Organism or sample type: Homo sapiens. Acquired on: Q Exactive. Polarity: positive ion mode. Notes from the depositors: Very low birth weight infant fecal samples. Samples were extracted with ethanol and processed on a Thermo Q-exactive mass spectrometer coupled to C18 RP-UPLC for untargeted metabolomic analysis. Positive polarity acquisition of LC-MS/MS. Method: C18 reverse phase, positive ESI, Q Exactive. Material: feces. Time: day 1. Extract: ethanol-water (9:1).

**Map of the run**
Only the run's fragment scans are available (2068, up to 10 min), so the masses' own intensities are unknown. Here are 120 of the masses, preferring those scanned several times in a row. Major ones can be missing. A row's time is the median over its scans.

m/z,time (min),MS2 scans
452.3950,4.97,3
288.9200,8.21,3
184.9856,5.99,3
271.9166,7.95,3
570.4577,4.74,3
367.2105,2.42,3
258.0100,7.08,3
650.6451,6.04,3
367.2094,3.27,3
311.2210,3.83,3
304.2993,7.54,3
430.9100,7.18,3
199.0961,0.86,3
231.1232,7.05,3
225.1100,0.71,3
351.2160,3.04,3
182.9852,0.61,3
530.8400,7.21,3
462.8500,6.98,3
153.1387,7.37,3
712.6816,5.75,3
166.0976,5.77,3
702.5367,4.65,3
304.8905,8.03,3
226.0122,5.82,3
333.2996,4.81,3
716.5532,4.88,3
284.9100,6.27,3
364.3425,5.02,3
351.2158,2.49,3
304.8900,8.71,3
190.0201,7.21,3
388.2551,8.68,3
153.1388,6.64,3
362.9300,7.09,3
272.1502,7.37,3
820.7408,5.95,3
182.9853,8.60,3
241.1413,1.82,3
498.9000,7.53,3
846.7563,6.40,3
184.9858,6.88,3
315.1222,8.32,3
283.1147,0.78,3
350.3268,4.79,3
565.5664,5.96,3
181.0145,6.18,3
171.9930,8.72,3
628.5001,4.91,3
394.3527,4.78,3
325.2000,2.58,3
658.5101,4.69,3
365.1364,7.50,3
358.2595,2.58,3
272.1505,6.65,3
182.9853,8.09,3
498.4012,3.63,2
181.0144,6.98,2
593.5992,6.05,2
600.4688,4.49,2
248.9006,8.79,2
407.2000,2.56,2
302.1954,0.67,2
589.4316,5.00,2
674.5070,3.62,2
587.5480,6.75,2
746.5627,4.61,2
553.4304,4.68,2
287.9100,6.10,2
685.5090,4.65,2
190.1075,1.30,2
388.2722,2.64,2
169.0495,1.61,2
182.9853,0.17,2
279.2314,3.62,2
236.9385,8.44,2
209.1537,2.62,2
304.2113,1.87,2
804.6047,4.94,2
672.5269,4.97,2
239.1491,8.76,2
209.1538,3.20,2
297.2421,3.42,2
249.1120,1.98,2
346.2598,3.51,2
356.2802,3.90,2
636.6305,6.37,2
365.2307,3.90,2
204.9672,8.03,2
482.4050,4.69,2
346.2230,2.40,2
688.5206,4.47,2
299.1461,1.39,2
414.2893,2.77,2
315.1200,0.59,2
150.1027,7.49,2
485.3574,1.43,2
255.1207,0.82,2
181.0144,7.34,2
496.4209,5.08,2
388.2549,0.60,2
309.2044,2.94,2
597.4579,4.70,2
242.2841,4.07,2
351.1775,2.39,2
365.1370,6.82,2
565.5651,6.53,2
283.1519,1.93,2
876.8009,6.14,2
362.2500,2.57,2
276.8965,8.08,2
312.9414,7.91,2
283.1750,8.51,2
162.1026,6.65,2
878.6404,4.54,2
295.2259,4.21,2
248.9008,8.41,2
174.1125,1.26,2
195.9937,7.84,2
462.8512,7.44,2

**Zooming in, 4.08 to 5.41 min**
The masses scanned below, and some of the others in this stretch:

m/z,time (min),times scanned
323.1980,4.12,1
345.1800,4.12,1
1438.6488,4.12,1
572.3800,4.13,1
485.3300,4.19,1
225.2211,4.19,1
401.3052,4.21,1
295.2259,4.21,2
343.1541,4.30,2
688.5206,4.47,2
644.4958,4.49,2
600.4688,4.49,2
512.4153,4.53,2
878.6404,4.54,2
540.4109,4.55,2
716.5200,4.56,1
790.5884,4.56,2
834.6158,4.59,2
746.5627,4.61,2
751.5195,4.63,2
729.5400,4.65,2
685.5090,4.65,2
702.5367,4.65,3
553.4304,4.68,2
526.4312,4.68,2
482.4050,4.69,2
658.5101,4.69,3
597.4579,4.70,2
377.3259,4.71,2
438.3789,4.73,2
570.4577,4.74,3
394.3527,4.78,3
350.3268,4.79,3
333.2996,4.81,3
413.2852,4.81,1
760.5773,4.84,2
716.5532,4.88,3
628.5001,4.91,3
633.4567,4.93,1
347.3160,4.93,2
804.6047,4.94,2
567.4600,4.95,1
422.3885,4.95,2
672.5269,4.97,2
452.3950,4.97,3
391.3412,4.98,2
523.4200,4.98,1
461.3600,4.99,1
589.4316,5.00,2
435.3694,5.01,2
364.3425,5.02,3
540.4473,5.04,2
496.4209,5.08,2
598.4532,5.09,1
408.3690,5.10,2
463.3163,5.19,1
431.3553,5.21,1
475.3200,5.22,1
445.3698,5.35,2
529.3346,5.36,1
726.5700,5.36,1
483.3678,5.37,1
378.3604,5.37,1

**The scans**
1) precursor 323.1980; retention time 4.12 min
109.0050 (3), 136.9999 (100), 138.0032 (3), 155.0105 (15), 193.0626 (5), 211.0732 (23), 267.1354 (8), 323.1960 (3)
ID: [M+H]+ of C15H31O5P, probably butyl 3-dibutoxyphosphorylpropanoate, CCCCOC(=O)CCP(=O)(OCCCC)OCCCC.
Peaks:
  136.9999 = C3H6O4P+
  155.0105 = C3H8O5P+
  193.0626 = C7H14O4P+
  211.0732 = C7H16O5P+
  267.1354 = C11H24O5P+
  323.1960 = C15H32O5P+ precursor
Structure candidates for C15H31O5P [M+H]+, most likely first:
  butyl 3-dibutoxyphosphorylpropanoate, CCCCOC(=O)CCP(=O)(OCCCC)OCCCC (73%)
  something else (27%)

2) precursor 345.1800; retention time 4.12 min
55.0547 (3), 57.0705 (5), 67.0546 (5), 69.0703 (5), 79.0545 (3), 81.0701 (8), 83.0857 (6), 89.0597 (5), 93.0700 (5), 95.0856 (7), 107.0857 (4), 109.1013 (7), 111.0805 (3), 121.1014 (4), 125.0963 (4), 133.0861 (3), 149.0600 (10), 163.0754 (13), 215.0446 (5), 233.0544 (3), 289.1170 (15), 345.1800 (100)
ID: Comes out with scan 1, and the two masses fit one molecule, C15H31O5P, as [M+H]+ there and [M+Na]+ here. From this scan alone: Precursor loses C4H8 to 289.1170. Small ions: 121.1014 C9H13+, 109.1013 C8H13+, 107.0857 C8H11+, 95.0856 C7H11+, 93.0700 C7H9+, 89.0597 C4H9O2+, 83.0857 C6H11+, 81.0701 C6H9+, 79.0545 C6H7+, 69.0703 C5H9+, 67.0546 C5H7+, 57.0705 C4H9+, 55.0547 C4H7+. Tentative formulas, best first: C19H25N2O4+ 0.46. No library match.

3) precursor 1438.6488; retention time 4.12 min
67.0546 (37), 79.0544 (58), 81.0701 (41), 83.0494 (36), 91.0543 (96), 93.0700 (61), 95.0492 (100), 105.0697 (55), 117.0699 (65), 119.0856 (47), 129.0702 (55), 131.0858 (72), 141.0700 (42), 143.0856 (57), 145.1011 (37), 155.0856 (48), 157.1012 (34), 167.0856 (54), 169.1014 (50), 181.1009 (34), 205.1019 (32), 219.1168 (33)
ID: Small ions: 169.1014 C13H13+, 157.1012 C12H13+, 155.0856 C12H11+, 145.1011 C11H13+, 143.0856 C11H11+, 141.0700 C11H9+, 131.0858 C10H11+, 129.0702 C10H9+, 119.0856 C9H11+, 117.0699 C9H9+, 105.0697 C8H9+, 93.0700 C7H9+, 91.0543 C7H7+, 81.0701 C6H9+, 79.0544 C6H7+, 67.0546 C5H7+. No formula scored well. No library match.

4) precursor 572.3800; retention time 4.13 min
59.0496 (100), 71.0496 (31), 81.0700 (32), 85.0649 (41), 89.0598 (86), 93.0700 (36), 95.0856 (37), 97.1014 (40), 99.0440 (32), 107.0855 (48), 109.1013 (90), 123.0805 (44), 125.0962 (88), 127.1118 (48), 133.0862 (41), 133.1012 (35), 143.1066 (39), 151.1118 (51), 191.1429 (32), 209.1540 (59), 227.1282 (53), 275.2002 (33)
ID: Best ion formula, uncertain: C30H54NO9+. Another ion of the same compound would help confirm this.
Peaks:
  59.0496 = C3H7O+
  71.0496 = C4H7O+
  81.0700 = C6H9+
  85.0649 = C5H9O+
  89.0598 = C4H9O2+
  93.0700 = C7H9+
  95.0856 = C7H11+
  97.1014 = C7H13+
  99.0440 = C5H7O2+
  107.0855 = C8H11+
  109.1013 = C8H13+
  123.0805 = C8H11O+
  125.0962 = C8H13O+
  127.1118 = C8H15O+
  133.0862 = C6H13O3+
  133.1012 = C10H13+
  143.1066 = C8H15O2+
  151.1118 = C10H15O+
  191.1429 = C13H19O+
  209.1540 = C13H21O2+
  227.1282 = C12H19O4+
  275.2002 = C18H27O2+

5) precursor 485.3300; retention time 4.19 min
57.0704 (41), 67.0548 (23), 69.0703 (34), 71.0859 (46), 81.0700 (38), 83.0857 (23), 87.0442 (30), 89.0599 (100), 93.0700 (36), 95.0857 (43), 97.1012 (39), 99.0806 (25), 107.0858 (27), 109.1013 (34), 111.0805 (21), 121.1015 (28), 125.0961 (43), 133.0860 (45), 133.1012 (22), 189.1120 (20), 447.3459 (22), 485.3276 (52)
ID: Small ions: 133.1012 C10H13+, 121.1015 C9H13+, 109.1013 C8H13+, 107.0858 C8H11+, 97.1012 C7H13+, 95.0857 C7H11+, 93.0700 C7H9+, 89.0599 C4H9O2+, 87.0442 C4H7O2+, 83.0857 C6H11+, 81.0700 C6H9+, 71.0859 C5H11+, 69.0703 C5H9+, 67.0548 C5H7+, 57.0704 C4H9+. No formula scored well. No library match.

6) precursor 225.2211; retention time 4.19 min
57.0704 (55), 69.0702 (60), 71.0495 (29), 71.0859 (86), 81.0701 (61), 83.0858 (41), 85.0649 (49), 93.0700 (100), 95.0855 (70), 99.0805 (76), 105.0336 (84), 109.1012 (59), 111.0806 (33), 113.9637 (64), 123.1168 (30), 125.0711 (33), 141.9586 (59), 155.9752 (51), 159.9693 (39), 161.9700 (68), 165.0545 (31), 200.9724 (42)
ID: Best ion formula, uncertain: C15H29O+.
Peaks:
  57.0704 = C4H9+
  69.0702 = C5H9+
  71.0495 = C4H7O+
  71.0859 = C5H11+
  81.0701 = C6H9+
  83.0858 = C6H11+
  85.0649 = C5H9O+
  93.0700 = C7H9+
  95.0855 = C7H11+
  99.0805 = C6H11O+
  109.1012 = C8H13+
  111.0806 = C7H11O+
  123.1168 = C9H15+

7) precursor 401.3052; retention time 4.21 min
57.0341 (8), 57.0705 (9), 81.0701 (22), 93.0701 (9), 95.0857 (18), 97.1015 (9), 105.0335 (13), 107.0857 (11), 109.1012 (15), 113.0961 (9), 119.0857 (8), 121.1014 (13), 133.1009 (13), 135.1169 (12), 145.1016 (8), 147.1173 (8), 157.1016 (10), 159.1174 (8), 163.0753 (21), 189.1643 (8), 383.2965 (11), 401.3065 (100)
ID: Ion formula C26H41O3+; adduct and structure open.
Peaks:
  57.0341 = C3H5O+
  57.0705 = C4H9+
  81.0701 = C6H9+
  93.0701 = C7H9+
  95.0857 = C7H11+
  97.1015 = C7H13+
  105.0335 = C7H5O+
  107.0857 = C8H11+
  109.1012 = C8H13+
  113.0961 = C7H13O+
  119.0857 = C9H11+
  121.1014 = C9H13+
  133.1009 = C10H13+
  135.1169 = C10H15+
  145.1016 = C11H13+
  147.1173 = C11H15+
  157.1016 = C12H13+
  159.1174 = C12H15+
  163.0753 = C10H11O2+
  189.1643 = C14H21+
  383.2965 = C26H39O2+
  401.3065 = C26H41O3+ precursor

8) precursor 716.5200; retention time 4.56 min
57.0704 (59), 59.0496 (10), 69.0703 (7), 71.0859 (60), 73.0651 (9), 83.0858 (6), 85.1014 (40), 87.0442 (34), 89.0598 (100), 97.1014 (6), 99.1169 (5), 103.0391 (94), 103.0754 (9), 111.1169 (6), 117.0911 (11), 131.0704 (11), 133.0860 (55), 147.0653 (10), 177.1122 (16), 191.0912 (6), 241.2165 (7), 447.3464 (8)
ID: C35H74NO13+; most likely C35H70O13 as [M+NH4]+. No structure assigned.
Peaks:
  57.0704 = C4H9+
  59.0496 = C3H7O+
  69.0703 = C5H9+
  71.0859 = C5H11+
  73.0651 = C4H9O+
  83.0858 = C6H11+
  85.1014 = C6H13+
  87.0442 = C4H7O2+
  89.0598 = C4H9O2+
  97.1014 = C7H13+
  99.1169 = C7H15+
  103.0391 = C4H7O3+
  103.0754 = C5H11O2+
  111.1169 = C8H15+
  117.0911 = C6H13O2+
  131.0704 = C6H11O3+
  133.0860 = C6H13O3+
  147.0653 = C6H11O4+
  177.1122 = C8H17O4+
  191.0912 = C8H15O5+
  241.2165 = C15H29O2+
Structure candidates for C35H70O13 [M+NH4]+, most likely first:
  CCCCCCCCCCCCCOCCOCCOCCOCCOCCOCCOCCOCCOCCOCCOCC(=O)O (49%)
  something else (51%)

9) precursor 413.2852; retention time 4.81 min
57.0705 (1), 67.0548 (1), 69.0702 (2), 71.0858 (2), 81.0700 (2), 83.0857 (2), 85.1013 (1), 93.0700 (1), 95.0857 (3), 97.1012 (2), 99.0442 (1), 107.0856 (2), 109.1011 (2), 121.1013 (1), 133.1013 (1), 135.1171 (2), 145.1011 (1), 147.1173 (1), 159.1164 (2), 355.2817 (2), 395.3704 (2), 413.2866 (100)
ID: Small ions: 159.1164 C12H15+, 147.1173 C11H15+, 145.1011 C11H13+, 135.1171 C10H15+, 133.1013 C10H13+, 121.1013 C9H13+, 109.1011 C8H13+, 107.0856 C8H11+, 97.1012 C7H13+, 95.0857 C7H11+, 93.0700 C7H9+, 85.1013 C6H13+, 83.0857 C6H11+, 81.0700 C6H9+, 71.0858 C5H11+, 69.0702 C5H9+, 67.0548 C5H7+, 57.0705 C4H9+. No formula scored well. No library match.

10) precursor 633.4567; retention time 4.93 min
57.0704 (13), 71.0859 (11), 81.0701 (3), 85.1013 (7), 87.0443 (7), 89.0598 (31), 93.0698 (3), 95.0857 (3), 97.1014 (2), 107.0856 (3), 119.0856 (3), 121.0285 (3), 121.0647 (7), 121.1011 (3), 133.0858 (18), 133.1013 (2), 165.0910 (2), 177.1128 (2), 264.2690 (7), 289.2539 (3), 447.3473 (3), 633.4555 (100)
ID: C32H66NaO10+; most likely C32H66O10 as [M+Na]+. No structure assigned. Class: Organooxygen compounds. Another ion of the same compound would help confirm this.
Peaks:
  57.0704 = C4H9+
  71.0859 = C5H11+
  81.0701 = C6H9+
  85.1013 = C6H13+
  87.0443 = C4H7O2+
  89.0598 = C4H9O2+
  93.0698 = C7H9+
  95.0857 = C7H11+
  97.1014 = C7H13+
  107.0856 = C8H11+
  119.0856 = C9H11+
  121.0285 = C7H5O2+
  121.0647 = C8H9O+
  121.1011 = C9H13+
  133.0858 = C6H13O3+
  133.1013 = C10H13+
  165.0910 = C10H13O2+
  177.1128 = C8H17O4+
  289.2539 = C20H33O+
  633.4555 = C32H66NaO10+ precursor

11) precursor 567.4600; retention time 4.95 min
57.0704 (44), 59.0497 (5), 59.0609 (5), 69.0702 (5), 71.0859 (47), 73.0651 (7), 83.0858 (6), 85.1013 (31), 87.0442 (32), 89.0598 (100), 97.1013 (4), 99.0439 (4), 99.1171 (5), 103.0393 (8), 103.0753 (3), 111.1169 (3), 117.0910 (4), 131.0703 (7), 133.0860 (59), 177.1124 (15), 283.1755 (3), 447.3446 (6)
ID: Small ions: 103.0393 C4H7O3+, 99.1171 C7H15+, 89.0598 C4H9O2+, 87.0442 C4H7O2+, 85.1013 C6H13+, 83.0858 C6H11+, 71.0859 C5H11+, 69.0702 C5H9+, 59.0497 C3H7O+, 57.0704 C4H9+. No formula scored well. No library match.

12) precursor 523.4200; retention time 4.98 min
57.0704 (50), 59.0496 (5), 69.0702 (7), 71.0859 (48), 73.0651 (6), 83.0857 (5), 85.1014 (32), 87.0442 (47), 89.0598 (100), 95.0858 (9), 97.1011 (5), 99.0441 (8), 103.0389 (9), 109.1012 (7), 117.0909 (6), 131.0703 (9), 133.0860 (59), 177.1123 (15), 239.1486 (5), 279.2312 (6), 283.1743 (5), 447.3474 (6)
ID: C28H59O8+; most likely C28H58O8 as [M+H]+. No structure assigned.
Peaks:
  57.0704 = C4H9+
  59.0496 = C3H7O+
  69.0702 = C5H9+
  71.0859 = C5H11+
  73.0651 = C4H9O+
  83.0857 = C6H11+
  85.1014 = C6H13+
  87.0442 = C4H7O2+
  95.0858 = C7H11+
  97.1011 = C7H13+
  99.0441 = C5H7O2+
  103.0389 = C4H7O3+
  109.1012 = C8H13+
  117.0909 = C6H13O2+
  131.0703 = C6H11O3+
  239.1486 = C10H23O6+
  279.2312 = C18H31O2+
  283.1743 = C12H27O7+
Structure candidates for C28H58O8 [M+H]+, most likely first:
  CCCCCCCCCCCCCCOCCOCCOCCOCCOCCOCCOCCO (48%)
  CCCCCCCCCCCC(C)COCCOCCOCCOCCOCCOCCOCCO (in silico) (3%)
  something else (49%)

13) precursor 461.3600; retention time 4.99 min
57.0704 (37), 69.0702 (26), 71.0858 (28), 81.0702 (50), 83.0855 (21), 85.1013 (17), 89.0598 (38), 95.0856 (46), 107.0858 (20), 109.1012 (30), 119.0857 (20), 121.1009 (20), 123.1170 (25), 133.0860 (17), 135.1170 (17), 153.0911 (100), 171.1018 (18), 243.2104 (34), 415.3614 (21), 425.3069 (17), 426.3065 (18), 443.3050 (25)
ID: Ion formula C29H49O4+; adduct and structure open.
Peaks:
  57.0704 = C4H9+
  69.0702 = C5H9+
  71.0858 = C5H11+
  81.0702 = C6H9+
  83.0855 = C6H11+
  85.1013 = C6H13+
  95.0856 = C7H11+
  107.0858 = C8H11+
  109.1012 = C8H13+
  119.0857 = C9H11+
  121.1009 = C9H13+
  123.1170 = C9H15+
  135.1170 = C10H15+
  153.0911 = C9H13O2+
  171.1018 = C9H15O3+
  243.2104 = C18H27+

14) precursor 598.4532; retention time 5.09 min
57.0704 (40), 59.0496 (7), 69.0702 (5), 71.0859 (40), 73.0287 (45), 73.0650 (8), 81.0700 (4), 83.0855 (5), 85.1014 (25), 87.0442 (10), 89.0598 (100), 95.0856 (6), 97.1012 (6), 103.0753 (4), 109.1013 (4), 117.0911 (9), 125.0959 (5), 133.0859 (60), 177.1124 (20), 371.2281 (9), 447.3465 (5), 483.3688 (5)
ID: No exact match. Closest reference: Polidocanol, CCCCCCCCCCCCOCCOCCOCCOCCOCCOCCOCCOCCOCCO ([M+NH4]+ 600.4681), shifted by -2.0157 (-H2). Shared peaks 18, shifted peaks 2. Likely C30H60O10, observed as [M+NH4]+. The scaffold is a hypothesis.
Peaks:
  57.0704 = C4H9+
  69.0702 = C5H9+
  71.0859 = C5H11+
  73.0650 = C4H9O+
  81.0700 = C6H9+
  83.0855 = C6H11+
  85.1014 = C6H13+
  87.0442 = C4H7O2+
  89.0598 = C4H9O2+
  95.0856 = C7H11+
  97.1012 = C7H13+
  109.1013 = C8H13+
  117.0911 = C6H13O2+
  133.0859 = C6H13O3+
  177.1124 = C8H17O4+

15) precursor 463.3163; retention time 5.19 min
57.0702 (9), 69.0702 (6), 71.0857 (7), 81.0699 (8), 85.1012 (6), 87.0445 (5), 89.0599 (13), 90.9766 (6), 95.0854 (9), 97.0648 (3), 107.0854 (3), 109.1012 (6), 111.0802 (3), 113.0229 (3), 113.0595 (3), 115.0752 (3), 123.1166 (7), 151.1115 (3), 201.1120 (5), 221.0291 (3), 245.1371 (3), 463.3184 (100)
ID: C29H44NaO3+; most likely C29H44O3 as [M+Na]+. No structure assigned. Another ion of the same compound would help confirm this.
Peaks:
  57.0702 = C4H9+
  69.0702 = C5H9+
  71.0857 = C5H11+
  81.0699 = C6H9+
  85.1012 = C6H13+
  87.0445 = C4H7O2+
  95.0854 = C7H11+
  97.0648 = C6H9O+
  107.0854 = C8H11+
  109.1012 = C8H13+
  111.0802 = C7H11O+
  113.0229 = C5H5O3+
  113.0595 = C6H9O2+
  115.0752 = C6H11O2+
  123.1166 = C9H15+
  151.1115 = C10H15O+
  463.3184 = C29H44NaO3+ precursor

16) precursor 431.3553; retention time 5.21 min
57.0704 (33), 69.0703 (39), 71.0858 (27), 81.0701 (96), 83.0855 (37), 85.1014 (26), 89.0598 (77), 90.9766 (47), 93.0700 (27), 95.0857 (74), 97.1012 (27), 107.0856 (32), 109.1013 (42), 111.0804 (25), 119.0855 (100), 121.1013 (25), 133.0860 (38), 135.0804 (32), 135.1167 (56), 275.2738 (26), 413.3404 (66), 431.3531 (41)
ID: C28H47O3+; most likely C28H46O3 as [M+H]+. No structure assigned.
Peaks:
  57.0704 = C4H9+
  69.0703 = C5H9+
  71.0858 = C5H11+
  81.0701 = C6H9+
  83.0855 = C6H11+
  85.1014 = C6H13+
  93.0700 = C7H9+
  95.0857 = C7H11+
  97.1012 = C7H13+
  107.0856 = C8H11+
  109.1013 = C8H13+
  111.0804 = C7H11O+
  119.0855 = C9H11+
  121.1013 = C9H13+
  135.0804 = C9H11O+
  135.1167 = C10H15+
  275.2738 = C20H35+
  413.3404 = C28H45O2+
  431.3531 = C28H47O3+ precursor

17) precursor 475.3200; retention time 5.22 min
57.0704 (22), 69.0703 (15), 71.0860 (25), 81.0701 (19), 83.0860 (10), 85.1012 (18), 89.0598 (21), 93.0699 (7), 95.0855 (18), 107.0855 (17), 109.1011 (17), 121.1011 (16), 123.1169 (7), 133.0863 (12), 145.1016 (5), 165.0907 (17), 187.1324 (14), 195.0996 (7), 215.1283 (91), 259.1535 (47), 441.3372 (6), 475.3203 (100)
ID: Appears at about the same time as scan 16, and the two masses fit one molecule, C28H46O3, as [M+H]+ there and [M+2Na-H]+ here. Going by this scan only: Best ion formula, uncertain: C30H44NaO3+. Another ion of the same compound would help confirm this.
Peaks:
  57.0704 = C4H9+
  69.0703 = C5H9+
  71.0860 = C5H11+
  81.0701 = C6H9+
  83.0860 = C6H11+
  85.1012 = C6H13+
  93.0699 = C7H9+
  95.0855 = C7H11+
  107.0855 = C8H11+
  109.1011 = C8H13+
  121.1011 = C9H13+
  123.1169 = C9H15+
  145.1016 = C11H13+
  165.0907 = C10H13O2+
  187.1324 = C10H19O3+
  195.0996 = C9H16NaO3+
  475.3203 = C30H44NaO3+ precursor

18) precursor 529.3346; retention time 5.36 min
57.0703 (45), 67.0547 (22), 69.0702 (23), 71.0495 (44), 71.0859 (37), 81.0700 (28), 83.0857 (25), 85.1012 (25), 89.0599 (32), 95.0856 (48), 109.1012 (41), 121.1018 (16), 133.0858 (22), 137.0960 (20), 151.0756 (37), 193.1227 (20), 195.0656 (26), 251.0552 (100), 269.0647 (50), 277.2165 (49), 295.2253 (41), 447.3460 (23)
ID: Small ions: 121.1018 C9H13+, 109.1012 C8H13+, 95.0856 C7H11+, 89.0599 C4H9O2+, 85.1012 C6H13+, 83.0857 C6H11+, 81.0700 C6H9+, 71.0859 C5H11+, 69.0702 C5H9+, 67.0547 C5H7+, 57.0703 C4H9+. No formula scored well. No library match.

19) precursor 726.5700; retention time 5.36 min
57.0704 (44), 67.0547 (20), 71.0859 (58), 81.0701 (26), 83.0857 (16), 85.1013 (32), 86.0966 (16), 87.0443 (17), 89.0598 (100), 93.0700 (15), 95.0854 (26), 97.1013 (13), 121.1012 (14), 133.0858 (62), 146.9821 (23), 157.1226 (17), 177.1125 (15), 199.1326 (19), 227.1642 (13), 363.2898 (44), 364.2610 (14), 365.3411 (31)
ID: Small ions: 121.1012 C9H13+, 97.1013 C7H13+, 95.0854 C7H11+, 93.0700 C7H9+, 89.0598 C4H9O2+, 87.0443 C4H7O2+, 86.0966 C5H12N+, 85.1013 C6H13+, 83.0857 C6H11+, 81.0701 C6H9+, 71.0859 C5H11+, 67.0547 C5H7+, 57.0704 C4H9+. No formula scored well. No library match.

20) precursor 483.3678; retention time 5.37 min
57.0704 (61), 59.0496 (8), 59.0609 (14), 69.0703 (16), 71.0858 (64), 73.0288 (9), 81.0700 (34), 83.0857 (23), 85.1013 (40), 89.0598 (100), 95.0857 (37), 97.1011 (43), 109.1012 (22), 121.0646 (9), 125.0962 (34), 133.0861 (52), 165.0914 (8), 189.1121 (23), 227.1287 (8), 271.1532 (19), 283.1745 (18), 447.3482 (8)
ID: Tentative formulas, best first: C28H51O6+ 0.73. Top candidate: [M+H]+ of C28H50O6. Assuming C28H51O6+: fragments: 447.3482 C28H47O4+, 271.1532 C14H23O5+, 227.1287 C12H19O4+, 189.1121 C9H17O4+, 165.0914 C10H13O2+, 125.0962 C8H13O+, 121.0646 C8H9O+, 109.1012 C8H13+, 97.1011 C7H13+, 95.0857 C7H11+, 85.1013 C6H13+, 83.0857 C6H11+, 81.0700 C6H9+, 73.0288 C3H5O2+, 71.0858 C5H11+, 69.0703 C5H9+, 59.0496 C3H7O+, 57.0704 C4H9+. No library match. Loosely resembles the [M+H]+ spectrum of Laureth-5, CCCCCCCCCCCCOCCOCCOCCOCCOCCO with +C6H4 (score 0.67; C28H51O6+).

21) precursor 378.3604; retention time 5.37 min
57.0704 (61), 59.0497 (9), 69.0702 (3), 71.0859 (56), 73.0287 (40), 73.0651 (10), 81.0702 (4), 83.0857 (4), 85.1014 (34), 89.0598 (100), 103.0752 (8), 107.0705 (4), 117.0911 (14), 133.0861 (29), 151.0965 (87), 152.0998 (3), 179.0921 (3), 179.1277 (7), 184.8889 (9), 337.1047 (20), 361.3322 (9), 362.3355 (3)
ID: Tentatively 2-[2-(2-pentadecoxyethoxy)ethoxy]ethanol, CCCCCCCCCCCCCCCOCCOCCOCCO or a related isomer (C21H44O4, [M+NH4]+). A better scan would help confirm this.
Peaks:
  57.0704 = C4H9+
  59.0497 = C3H7O+
  71.0859 = C5H11+
  73.0287 = C3H5O2+
  73.0651 = C4H9O+
  83.0857 = C6H11+
  85.1014 = C6H13+
  103.0752 = C5H11O2+
  117.0911 = C6H13O2+
  151.0965 = C6H15O4+
  179.1277 = C8H19O4+
  361.3322 = C21H45O4+

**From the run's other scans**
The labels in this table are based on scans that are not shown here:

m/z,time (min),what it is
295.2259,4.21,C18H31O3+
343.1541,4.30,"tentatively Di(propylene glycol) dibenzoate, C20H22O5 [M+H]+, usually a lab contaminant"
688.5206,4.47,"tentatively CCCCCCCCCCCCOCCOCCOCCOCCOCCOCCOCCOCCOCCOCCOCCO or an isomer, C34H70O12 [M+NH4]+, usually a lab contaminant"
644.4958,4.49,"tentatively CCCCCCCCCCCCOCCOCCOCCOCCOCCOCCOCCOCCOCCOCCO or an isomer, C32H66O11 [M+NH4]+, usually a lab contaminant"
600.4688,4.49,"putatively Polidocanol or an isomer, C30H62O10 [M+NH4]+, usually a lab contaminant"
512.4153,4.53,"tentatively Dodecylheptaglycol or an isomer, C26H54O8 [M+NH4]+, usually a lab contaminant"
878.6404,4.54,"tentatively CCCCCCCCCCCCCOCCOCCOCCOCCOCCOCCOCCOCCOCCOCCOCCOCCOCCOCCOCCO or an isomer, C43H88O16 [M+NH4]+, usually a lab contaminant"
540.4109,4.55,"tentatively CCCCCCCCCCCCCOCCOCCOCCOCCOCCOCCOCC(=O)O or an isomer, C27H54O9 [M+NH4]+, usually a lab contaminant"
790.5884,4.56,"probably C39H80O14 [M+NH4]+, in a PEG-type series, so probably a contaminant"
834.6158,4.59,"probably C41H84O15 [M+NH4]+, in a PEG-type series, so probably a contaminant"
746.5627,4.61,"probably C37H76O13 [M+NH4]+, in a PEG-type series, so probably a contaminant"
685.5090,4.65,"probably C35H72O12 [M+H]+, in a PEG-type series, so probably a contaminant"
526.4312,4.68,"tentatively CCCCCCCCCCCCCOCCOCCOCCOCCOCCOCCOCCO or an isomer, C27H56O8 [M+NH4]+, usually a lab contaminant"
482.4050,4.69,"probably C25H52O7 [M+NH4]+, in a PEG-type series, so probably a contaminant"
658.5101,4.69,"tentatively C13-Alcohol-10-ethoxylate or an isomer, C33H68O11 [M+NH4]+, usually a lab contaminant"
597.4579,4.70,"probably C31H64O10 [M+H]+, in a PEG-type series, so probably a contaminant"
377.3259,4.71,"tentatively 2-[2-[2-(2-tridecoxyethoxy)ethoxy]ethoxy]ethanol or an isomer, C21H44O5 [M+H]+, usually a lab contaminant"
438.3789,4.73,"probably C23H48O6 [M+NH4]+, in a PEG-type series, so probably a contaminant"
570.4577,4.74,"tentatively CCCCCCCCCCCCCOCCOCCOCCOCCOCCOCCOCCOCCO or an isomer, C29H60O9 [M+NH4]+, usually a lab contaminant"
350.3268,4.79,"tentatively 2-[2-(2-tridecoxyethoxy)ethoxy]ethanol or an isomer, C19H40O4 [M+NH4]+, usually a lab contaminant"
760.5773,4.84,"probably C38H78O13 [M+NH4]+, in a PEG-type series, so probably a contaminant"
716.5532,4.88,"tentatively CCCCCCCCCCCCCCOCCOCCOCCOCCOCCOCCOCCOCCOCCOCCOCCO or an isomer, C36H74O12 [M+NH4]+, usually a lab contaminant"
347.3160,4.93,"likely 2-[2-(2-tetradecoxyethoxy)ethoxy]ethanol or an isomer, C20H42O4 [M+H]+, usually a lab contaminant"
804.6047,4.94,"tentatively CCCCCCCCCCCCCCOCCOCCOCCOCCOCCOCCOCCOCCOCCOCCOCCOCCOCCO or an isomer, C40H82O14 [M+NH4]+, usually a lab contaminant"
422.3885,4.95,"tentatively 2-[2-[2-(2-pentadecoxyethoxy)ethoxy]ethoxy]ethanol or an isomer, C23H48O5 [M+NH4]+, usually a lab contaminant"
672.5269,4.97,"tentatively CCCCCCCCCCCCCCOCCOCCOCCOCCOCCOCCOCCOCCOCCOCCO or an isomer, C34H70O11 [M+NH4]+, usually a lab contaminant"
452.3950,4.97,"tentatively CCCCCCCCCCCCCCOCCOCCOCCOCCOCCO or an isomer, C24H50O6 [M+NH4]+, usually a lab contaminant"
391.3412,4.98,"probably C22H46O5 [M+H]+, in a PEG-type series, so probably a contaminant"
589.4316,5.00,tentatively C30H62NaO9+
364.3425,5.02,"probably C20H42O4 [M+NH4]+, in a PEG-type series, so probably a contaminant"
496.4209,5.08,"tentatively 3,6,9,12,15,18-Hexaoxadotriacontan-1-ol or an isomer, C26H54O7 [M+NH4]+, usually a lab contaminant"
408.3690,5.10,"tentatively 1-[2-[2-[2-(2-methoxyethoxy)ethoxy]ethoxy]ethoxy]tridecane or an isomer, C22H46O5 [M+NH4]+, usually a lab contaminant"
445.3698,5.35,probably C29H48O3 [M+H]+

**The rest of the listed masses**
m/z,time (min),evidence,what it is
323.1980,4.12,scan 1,"likely butyl 3-dibutoxyphosphorylpropanoate, C15H31O5P [M+H]+, usually a lab contaminant"
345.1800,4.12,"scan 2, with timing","probably [M+Na]+ of the molecule that gives 323.1980 (likely butyl 3-dibutoxyphosphorylpropanoate), usually a lab contaminant"
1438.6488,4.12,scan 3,unassigned
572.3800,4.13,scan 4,tentatively C30H54NO9+
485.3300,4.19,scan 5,unassigned
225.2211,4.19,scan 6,tentatively C15H29O+
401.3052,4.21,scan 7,C26H41O3+
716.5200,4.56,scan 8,probably C35H70O13 [M+NH4]+
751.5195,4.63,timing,"probably [M+Na]+ of the molecule that gives 746.5627 (C37H76O13), in a PEG-type series, so probably a contaminant"
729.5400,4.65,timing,"probably [M+H]+ of the molecule that gives 746.5627 (C37H76O13), in a PEG-type series, so probably a contaminant"
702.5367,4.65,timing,"probably [M+NH4]+ of the molecule that gives 685.5090 (C35H72O12), in a PEG-type series, so probably a contaminant"
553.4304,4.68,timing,"probably [M+H]+ of the molecule that gives 570.4577 (tentatively CCCCCCCCCCCCCOCCOCCOCCOCCOCCOCCOCCOCCO or an isomer), usually a lab contaminant"
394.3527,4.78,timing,"probably [M+NH4]+ of the molecule that gives 377.3259 (C21H44O5), usually a lab contaminant"
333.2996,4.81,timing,"probably [M+H]+ of the molecule that gives 350.3268 (tentatively 2-[2-(2-tridecoxyethoxy)ethoxy]ethanol or an isomer), usually a lab contaminant"
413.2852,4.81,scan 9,unassigned
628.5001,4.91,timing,probably [M+NH4]+ of the molecule that gives 633.4567 (C32H66O10)
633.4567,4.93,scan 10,probably C32H66O10 [M+Na]+
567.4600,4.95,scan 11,unassigned
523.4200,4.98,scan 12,"probably C28H58O8 [M+H]+, in a PEG-type series, so probably a contaminant"
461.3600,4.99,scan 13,C29H49O4+
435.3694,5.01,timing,"probably [M+H]+ of the molecule that gives 452.3950 (tentatively CCCCCCCCCCCCCCOCCOCCOCCOCCOCCO or an isomer), usually a lab contaminant"
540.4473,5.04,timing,"probably [M+NH4]+ of the molecule that gives 523.4200 (C28H58O8), in a PEG-type series, so probably a contaminant"
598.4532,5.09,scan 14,probably C30H60O10 [M+NH4]+
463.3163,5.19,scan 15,probably C29H44O3 [M+Na]+
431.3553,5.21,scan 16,probably C28H46O3 [M+H]+
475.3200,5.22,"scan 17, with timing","tentatively C30H44NaO3+, though it may just be [M+2Na-H]+ of the molecule that gives 431.3553 (C28H46O3)"
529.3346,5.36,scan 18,unassigned
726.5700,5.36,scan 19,unassigned
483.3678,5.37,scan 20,unassigned
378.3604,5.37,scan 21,"tentatively 2-[2-(2-pentadecoxyethoxy)ethoxy]ethanol or an isomer, C21H44O4 [M+NH4]+, usually a lab contaminant"

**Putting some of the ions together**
- At 4.12 min, 2 masses probably come from one molecule, likely butyl 3-dibutoxyphosphorylpropanoate (C15H31O5P), usually a lab contaminant: 323.1980 [M+H]+ and 345.1800 [M+Na]+.
- At 4.61 min, 3 masses probably come from one molecule, C37H76O13, in a PEG-type series, so probably a contaminant: 746.5627 [M+NH4]+, 729.5400 [M+H]+ and 751.5195 [M+Na]+.
- At 4.65 min, 2 masses probably come from one molecule, C35H72O12, in a PEG-type series, so probably a contaminant: 685.5090 [M+H]+ and 702.5367 [M+NH4]+.
- At 4.71 min, 2 masses probably come from one molecule, tentatively 2-[2-[2-(2-tridecoxyethoxy)ethoxy]ethoxy]ethanol or an isomer (C21H44O5), usually a lab contaminant: 377.3259 [M+H]+ and 394.3527 [M+NH4]+.
- At 4.74 min, 2 masses probably come from one molecule, tentatively CCCCCCCCCCCCCOCCOCCOCCOCCOCCOCCOCCOCCO or an isomer (C29H60O9), usually a lab contaminant: 570.4577 [M+NH4]+ and 553.4304 [M+H]+.
- At 4.79 min, 2 masses probably come from one molecule, tentatively 2-[2-(2-tridecoxyethoxy)ethoxy]ethanol or an isomer (C19H40O4), usually a lab contaminant: 350.3268 [M+NH4]+ and 333.2996 [M+H]+.
- At 4.93 min, 2 masses probably come from one molecule, C32H66O10: 633.4567 [M+Na]+ and 628.5001 [M+NH4]+.
- At 4.97 min, 2 masses probably come from one molecule, tentatively CCCCCCCCCCCCCCOCCOCCOCCOCCOCCO or an isomer (C24H50O6), usually a lab contaminant: 452.3950 [M+NH4]+ and 435.3694 [M+H]+.
- At 4.98 min, 2 masses probably come from one molecule, C28H58O8, in a PEG-type series, so probably a contaminant: 523.4200 [M+H]+ and 540.4473 [M+NH4]+.